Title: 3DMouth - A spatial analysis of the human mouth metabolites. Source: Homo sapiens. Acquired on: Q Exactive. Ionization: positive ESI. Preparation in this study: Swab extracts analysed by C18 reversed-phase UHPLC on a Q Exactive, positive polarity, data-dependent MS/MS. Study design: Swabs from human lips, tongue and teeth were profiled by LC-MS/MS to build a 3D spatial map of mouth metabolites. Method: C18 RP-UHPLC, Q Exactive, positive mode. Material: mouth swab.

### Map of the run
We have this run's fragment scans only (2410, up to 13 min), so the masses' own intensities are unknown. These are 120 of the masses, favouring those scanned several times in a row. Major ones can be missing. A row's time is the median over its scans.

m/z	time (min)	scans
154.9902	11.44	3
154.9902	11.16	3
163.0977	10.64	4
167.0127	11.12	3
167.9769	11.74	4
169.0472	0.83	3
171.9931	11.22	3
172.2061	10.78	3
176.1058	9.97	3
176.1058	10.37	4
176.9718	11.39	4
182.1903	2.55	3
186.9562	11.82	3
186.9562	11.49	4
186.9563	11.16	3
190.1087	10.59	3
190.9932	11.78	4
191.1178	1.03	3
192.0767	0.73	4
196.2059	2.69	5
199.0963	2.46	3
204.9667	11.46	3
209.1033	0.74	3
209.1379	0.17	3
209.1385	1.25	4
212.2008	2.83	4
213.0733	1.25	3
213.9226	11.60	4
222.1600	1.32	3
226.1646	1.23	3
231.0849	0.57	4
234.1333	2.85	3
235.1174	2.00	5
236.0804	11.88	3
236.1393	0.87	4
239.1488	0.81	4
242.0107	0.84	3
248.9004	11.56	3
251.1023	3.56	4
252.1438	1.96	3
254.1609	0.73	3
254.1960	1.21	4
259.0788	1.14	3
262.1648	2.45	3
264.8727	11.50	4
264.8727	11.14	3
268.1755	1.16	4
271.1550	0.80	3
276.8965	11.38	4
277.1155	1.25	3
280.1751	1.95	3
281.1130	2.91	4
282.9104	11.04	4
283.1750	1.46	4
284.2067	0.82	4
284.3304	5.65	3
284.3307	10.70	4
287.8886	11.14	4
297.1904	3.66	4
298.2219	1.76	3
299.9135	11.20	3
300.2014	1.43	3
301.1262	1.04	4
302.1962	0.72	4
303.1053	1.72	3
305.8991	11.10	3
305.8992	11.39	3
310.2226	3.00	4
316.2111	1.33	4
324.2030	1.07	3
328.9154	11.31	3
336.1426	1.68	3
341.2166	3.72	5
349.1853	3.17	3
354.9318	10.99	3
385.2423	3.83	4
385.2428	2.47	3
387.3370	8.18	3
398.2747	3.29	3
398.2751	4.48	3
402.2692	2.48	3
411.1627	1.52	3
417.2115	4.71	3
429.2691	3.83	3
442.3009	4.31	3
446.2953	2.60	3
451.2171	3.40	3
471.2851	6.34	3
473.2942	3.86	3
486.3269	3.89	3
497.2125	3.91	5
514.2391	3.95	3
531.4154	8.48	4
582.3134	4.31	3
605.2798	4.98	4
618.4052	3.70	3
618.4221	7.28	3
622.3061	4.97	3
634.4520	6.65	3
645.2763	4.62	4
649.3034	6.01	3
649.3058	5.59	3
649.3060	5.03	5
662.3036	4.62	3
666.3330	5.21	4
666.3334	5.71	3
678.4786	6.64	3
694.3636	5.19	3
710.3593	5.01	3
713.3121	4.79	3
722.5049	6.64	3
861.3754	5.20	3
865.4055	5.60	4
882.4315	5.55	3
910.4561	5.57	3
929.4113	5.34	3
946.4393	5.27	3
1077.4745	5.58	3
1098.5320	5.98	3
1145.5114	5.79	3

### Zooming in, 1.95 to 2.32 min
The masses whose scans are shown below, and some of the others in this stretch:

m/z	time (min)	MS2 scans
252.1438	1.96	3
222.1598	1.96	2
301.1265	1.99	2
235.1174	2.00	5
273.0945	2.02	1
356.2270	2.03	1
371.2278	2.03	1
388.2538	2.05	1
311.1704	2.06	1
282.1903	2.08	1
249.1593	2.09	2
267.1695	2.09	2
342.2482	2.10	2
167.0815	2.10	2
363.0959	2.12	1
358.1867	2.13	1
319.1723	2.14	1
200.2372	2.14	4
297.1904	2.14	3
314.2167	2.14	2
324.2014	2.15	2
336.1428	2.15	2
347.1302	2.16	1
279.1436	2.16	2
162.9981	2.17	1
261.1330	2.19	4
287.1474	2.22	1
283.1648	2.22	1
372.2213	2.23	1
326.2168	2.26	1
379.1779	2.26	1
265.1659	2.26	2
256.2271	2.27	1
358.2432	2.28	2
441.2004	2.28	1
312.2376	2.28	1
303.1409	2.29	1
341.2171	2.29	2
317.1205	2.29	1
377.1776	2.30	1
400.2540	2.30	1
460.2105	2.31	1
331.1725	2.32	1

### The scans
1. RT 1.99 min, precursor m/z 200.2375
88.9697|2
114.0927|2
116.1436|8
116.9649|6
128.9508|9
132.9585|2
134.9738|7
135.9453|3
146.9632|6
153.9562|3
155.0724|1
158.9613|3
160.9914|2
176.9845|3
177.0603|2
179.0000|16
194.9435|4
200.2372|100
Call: Best ion formula, uncertain: C13H30N+.

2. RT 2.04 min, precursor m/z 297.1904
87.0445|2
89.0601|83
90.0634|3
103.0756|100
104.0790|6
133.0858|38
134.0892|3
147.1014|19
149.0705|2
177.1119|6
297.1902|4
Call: Tentatively hexaethylene glycol monomethyl ether, COCCOCCOCCOCCOCCOCCO or a related isomer (C13H28O7, [M+H]+). Estimated probability 0.52. Class: Organooxygen compounds.
Assigned peaks:
89.0601 = C4H9O2+
103.0756 = C5H11O2+ (loss of C8H18O5)
147.1014 = C7H15O3+ (loss of C6H14O4)
177.1119 = C8H17O4+ (loss of C5H12O3)
297.1902 = C13H29O7+ (precursor)
Possible structures for C13H28O7 [M+H]+ (probability):
hexaethylene glycol monomethyl ether, COCCOCCOCCOCCOCCOCCO: 0.45
none of these: 0.55

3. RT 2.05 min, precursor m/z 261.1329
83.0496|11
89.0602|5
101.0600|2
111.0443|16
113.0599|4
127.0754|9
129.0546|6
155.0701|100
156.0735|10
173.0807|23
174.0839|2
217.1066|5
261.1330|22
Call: Reads as magnesium adduct ion (MgC12H19N3O2+). Estimated probability 0.65.

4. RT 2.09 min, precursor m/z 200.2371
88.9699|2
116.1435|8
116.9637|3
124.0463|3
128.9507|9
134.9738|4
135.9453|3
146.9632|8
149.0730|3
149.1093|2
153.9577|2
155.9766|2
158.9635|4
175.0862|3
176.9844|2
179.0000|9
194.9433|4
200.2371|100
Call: Best ion formula, uncertain: C13H30N+.

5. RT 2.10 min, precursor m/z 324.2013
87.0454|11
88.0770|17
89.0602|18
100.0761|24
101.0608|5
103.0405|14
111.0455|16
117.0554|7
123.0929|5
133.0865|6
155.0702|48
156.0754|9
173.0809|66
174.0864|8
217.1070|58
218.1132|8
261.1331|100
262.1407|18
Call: Ion formula C14H30NO7+; adduct and structure open. This scan alone may not settle the call. Estimated probability 0.91.
Assigned peaks:
87.0454 = C4H7O2+
89.0602 = C4H9O2+
101.0608 = C5H9O2+
111.0455 = C6H7O2+
117.0554 = C5H9O3+
261.1331 = C12H21O6+

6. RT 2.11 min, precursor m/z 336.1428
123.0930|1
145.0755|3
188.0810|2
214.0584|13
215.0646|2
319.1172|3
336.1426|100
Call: Ion C16H19N5NaO2+, likely [M+Na]+ of C16H19N5O2; structure open. Estimated probability 0.82.
Assigned peaks:
123.0930 = C7H11N2+
145.0755 = C9H9N2+ (loss of C7H10N3NaO2)
214.0584 = C9H9N3NaO2+ (loss of C7H10N2)
319.1172 = C16H16N4NaO2+ (loss of NH3)
336.1426 = C16H19N5NaO2+ (precursor)

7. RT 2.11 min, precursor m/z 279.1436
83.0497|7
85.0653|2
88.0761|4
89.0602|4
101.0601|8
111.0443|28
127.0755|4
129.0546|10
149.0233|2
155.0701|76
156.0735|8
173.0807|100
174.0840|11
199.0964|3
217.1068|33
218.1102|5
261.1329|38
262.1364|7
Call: Tentatively O=C(CCCCC(=O)OCCOCCO)OCCO or a related isomer (C12H22O7, [M+H]+). Estimated probability 0.52. Class: Fatty Acyls.
Assigned peaks:
83.0497 = C5H7O+ (loss of C7H16O6)
89.0602 = C4H9O2+ (loss of C8H14O5)
101.0601 = C5H9O2+ (loss of C7H14O5)
111.0443 = C6H7O2+
129.0546 = C6H9O3+ (loss of C6H14O4)
217.1068 = C10H17O5+ (loss of C2H6O2)
261.1329 = C12H21O6+ (loss of H2O)
Possible structures for C12H22O7 [M+H]+ (probability):
O=C(CCCCC(=O)OCCOCCO)OCCO: 0.27
6-[2-[2-(2-hydroxyethoxy)ethoxy]ethoxy]-6-oxohexanoic acid, O=C(O)CCCCC(=O)OCCOCCOCCO: 0.03
none of these: 0.70

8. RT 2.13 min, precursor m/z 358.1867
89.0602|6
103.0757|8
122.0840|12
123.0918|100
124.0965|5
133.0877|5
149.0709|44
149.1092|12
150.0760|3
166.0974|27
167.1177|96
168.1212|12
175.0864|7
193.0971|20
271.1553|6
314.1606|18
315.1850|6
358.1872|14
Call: Ion C18H24N5O3+, likely [M+H]+ of C18H23N5O3; structure open. Estimated probability 0.87.
Assigned peaks:
103.0757 = C5H11O2+
122.0840 = C7H10N2+•
123.0918 = C7H11N2+
149.0709 = C8H9N2O+
166.0974 = C8H12N3O+ (loss of C10H12N2O2)
167.1177 = C9H15N2O+ (loss of C9H9N3O2)
175.0864 = C10H11N2O+ (loss of C8H13N3O2)
193.0971 = C10H13N2O2+ (loss of C8H11N3O)
271.1553 = C15H19N4O+ (loss of C3H5NO2)
314.1606 = C16H20N5O2+ (loss of C2H4O)
358.1872 = C18H24N5O3+ (precursor)

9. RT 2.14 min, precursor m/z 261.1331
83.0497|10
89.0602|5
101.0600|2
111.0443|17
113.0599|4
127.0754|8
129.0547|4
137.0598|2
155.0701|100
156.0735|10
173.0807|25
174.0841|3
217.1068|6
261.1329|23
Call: Reads as magnesium adduct ion (MgC12H19N3O2+). Estimated probability 0.65.

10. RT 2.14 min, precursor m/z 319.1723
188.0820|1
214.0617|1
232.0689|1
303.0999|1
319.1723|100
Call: Comes out with scan 2, and together they fit one molecule, C13H28O7, as [M+H]+ there and [M+Na]+ here. That would make the ion C13H28NaO7+.

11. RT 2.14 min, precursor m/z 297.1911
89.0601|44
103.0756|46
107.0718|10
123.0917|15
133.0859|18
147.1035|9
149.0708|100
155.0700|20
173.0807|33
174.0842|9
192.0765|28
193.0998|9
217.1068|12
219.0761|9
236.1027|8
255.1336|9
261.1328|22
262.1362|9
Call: Ion formula C13H29O7+; adduct and structure open. This scan alone may not settle the call. Some main peaks are unassigned, so the spectrum may be mixed.

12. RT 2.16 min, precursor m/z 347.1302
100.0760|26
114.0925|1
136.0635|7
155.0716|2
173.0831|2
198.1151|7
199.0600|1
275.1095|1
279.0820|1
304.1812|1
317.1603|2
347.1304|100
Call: Best ion formula, uncertain: C13H24NaO9+. This ion alone may not settle the call.

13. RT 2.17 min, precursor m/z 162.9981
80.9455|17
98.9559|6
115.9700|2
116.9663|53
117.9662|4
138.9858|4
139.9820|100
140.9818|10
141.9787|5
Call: Likely inorganic or metal-containing ion. Estimated probability 0.80.

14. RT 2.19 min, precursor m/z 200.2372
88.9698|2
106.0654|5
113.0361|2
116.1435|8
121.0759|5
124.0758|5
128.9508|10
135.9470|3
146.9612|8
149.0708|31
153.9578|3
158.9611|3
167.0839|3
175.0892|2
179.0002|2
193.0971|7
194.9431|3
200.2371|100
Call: Best ion formula, uncertain: C13H30N+. This scan alone may not settle the call.

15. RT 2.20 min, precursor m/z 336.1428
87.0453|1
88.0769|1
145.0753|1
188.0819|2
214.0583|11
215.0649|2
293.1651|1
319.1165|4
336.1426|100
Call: Ion C16H19N5NaO2+, likely [M+Na]+ of C16H19N5O2; structure open. Estimated probability 0.82.
Assigned peaks:
87.0453 = C4H7O2+
88.0769 = C4H10NO+
145.0753 = C9H9N2+ (loss of C7H10N3NaO2)
188.0819 = C10H10N3O+ (loss of C6H9N2NaO)
214.0583 = C9H9N3NaO2+ (loss of C7H10N2)
319.1165 = C16H16N4NaO2+ (loss of NH3)
336.1426 = C16H19N5NaO2+ (precursor)

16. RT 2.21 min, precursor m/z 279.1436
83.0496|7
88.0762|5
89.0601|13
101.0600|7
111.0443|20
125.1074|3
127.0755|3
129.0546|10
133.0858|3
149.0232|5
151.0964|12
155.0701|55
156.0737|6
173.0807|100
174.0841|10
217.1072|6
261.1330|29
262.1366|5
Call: Tentatively O=C(CCCCC(=O)OCCOCCO)OCCO or a related isomer (C12H22O7, [M+H]+). Estimated probability 0.52. Class: Fatty Acyls.
Assigned peaks:
83.0496 = C5H7O+ (loss of C7H16O6)
89.0601 = C4H9O2+ (loss of C8H14O5)
101.0600 = C5H9O2+ (loss of C7H14O5)
111.0443 = C6H7O2+
129.0546 = C6H9O3+ (loss of C6H14O4)
149.0232 = C8H5O3+
151.0964 = C6H15O4+ (loss of C6H8O3)
217.1072 = C10H17O5+ (loss of C2H6O2)
261.1330 = C12H21O6+ (loss of H2O)
Possible structures for C12H22O7 [M+H]+ (probability):
O=C(CCCCC(=O)OCCOCCO)OCCO: 0.27
6-[2-[2-(2-hydroxyethoxy)ethoxy]ethoxy]-6-oxohexanoic acid, O=C(O)CCCCC(=O)OCCOCCOCCO: 0.03
none of these: 0.70

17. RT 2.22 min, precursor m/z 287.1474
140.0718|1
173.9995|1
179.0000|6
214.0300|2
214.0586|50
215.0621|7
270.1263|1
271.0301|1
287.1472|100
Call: Best ion formula, uncertain: C13H20N4NaO2+. This ion alone may not settle the call. Estimated probability 0.77.
Assigned peaks:
214.0586 = C9H9N3NaO2+ (loss of C4H11N)
287.1472 = C13H20N4NaO2+ (precursor)

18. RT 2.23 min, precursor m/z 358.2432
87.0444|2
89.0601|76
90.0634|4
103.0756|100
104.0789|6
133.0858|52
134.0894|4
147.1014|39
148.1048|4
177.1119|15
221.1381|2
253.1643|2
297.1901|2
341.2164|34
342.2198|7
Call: [M+NH4]+ of C15H32O8, probably COCCOCCOCCOCCOCCOCCOCCO. Estimated probability 0.76. Class: Organooxygen compounds.
Assigned peaks:
89.0601 = C4H9O2+
103.0756 = C5H11O2+
147.1014 = C7H15O3+
177.1119 = C8H17O4+
341.2164 = C15H33O8+ (loss of NH3)
Possible structures for C15H32O8 [M+NH4]+ (probability):
COCCOCCOCCOCCOCCOCCOCCO: 0.76
none of these: 0.24

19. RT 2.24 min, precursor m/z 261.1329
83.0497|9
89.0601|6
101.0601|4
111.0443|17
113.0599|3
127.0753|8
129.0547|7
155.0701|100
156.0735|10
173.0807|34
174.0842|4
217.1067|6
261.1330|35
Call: Reads as magnesium adduct ion (MgC12H19N3O2+). Estimated probability 0.65.

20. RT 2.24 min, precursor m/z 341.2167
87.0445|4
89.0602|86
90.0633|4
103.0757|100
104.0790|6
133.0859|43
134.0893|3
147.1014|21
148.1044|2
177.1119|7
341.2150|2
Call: Comes out with scan 18, and together they fit one molecule, C15H32O8, as [M+NH4]+ there and [M+H]+ here. Tentatively COCCOCCOCCOCCOCCOCCOCCO or a related isomer (C15H32O8, [M+H]+). Estimated probability 0.52. Class: Organooxygen compounds.
Assigned peaks:
89.0602 = C4H9O2+
103.0757 = C5H11O2+
147.1014 = C7H15O3+ (loss of C8H18O5)
177.1119 = C8H17O4+ (loss of C7H16O4)
341.2150 = C15H33O8+ (precursor)
Possible structures for C15H32O8 [M+H]+ (probability):
COCCOCCOCCOCCOCCOCCOCCO: 0.41
none of these: 0.59

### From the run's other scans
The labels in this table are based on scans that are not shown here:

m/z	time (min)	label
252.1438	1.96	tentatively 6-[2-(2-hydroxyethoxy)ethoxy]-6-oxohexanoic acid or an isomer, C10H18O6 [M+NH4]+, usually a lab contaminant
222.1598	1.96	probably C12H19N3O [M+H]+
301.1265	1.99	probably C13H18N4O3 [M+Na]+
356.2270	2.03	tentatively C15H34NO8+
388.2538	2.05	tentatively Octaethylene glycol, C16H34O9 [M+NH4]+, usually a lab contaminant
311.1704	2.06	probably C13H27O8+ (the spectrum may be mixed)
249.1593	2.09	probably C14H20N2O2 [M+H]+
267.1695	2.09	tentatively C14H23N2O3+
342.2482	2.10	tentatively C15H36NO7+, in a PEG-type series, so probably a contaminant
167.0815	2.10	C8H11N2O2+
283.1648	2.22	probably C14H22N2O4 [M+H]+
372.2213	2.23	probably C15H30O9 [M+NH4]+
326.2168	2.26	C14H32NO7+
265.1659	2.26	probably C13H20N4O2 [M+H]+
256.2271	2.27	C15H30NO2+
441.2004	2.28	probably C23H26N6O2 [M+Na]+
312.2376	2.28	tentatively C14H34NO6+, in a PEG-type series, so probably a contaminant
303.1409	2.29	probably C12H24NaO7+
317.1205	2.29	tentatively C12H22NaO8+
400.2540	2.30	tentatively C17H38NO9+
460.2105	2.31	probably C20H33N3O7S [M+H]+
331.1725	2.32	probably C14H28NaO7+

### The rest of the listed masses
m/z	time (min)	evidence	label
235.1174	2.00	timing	probably [M+H]+ of the molecule that gives 252.1438 (C10H18O6), usually a lab contaminant
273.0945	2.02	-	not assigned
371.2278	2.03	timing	probably [M+H]+ of the molecule that gives 388.2538 (tentatively Octaethylene glycol), usually a lab contaminant
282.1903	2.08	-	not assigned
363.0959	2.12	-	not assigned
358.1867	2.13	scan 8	probably C18H23N5O3 [M+H]+
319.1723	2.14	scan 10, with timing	probably [M+Na]+ of the molecule that gives 297.1904 (tentatively hexaethylene glycol monomethyl ether or an isomer), usually a lab contaminant
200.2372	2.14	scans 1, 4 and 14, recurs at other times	tentatively C13H30N+ (perhaps background, or a peak's tail)
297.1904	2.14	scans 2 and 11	tentatively hexaethylene glycol monomethyl ether or an isomer, C13H28O7 [M+H]+, usually a lab contaminant
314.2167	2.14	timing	probably [M+NH4]+ of the molecule that gives 297.1904 (tentatively hexaethylene glycol monomethyl ether or an isomer), usually a lab contaminant
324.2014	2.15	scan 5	probably C14H30NO7+
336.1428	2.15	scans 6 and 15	probably C16H19N5O2 [M+Na]+
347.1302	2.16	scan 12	tentatively C13H24NaO9+
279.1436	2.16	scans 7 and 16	tentatively O=C(CCCCC(=O)OCCOCCO)OCCO or an isomer, C12H22O7 [M+H]+, usually a lab contaminant
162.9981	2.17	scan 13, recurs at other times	probably an inorganic or metal-containing ion (perhaps background, or a peak's tail)
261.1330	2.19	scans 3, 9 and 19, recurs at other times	probably a magnesium adduct ion (perhaps background, or a peak's tail)
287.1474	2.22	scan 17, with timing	probably [M+Na]+ of the molecule that gives 265.1659 (C13H20N4O2)
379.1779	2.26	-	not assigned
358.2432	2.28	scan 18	likely COCCOCCOCCOCCOCCOCCOCCO, C15H32O8 [M+NH4]+, usually a lab contaminant
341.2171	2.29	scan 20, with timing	probably [M+H]+ of the molecule that gives 358.2432 (likely COCCOCCOCCOCCOCCOCCOCCO), usually a lab contaminant
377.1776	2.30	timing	probably [M+Na]+ of the molecule that gives 372.2213 (C15H30O9)

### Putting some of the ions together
- At 1.96 min, 2 masses probably come from one molecule, tentatively 6-[2-(2-hydroxyethoxy)ethoxy]-6-oxohexanoic acid or an isomer (C10H18O6), usually a lab contaminant: 252.1438 [M+NH4]+ and 235.1174 [M+H]+.
- At 2.05 min, 2 masses probably come from one molecule, tentatively Octaethylene glycol (C16H34O9), usually a lab contaminant: 388.2538 [M+NH4]+ and 371.2278 [M+H]+.
- At 2.14 min, 3 masses probably come from one molecule, tentatively hexaethylene glycol monomethyl ether or an isomer (C13H28O7), usually a lab contaminant: 297.1904 [M+H]+, 319.1723 [M+Na]+ and 314.2167 [M+NH4]+.
- At 2.23 min, 2 masses probably come from one molecule, C15H30O9: 372.2213 [M+NH4]+ and 377.1776 [M+Na]+.
- At 2.26 min, 2 masses probably come from one molecule, C13H20N4O2: 265.1659 [M+H]+ and 287.1474 [M+Na]+.
- At 2.28 min, 2 masses probably come from one molecule, likely COCCOCCOCCOCCOCCOCCOCCO (C15H32O8), usually a lab contaminant: 358.2432 [M+NH4]+ and 341.2171 [M+H]+.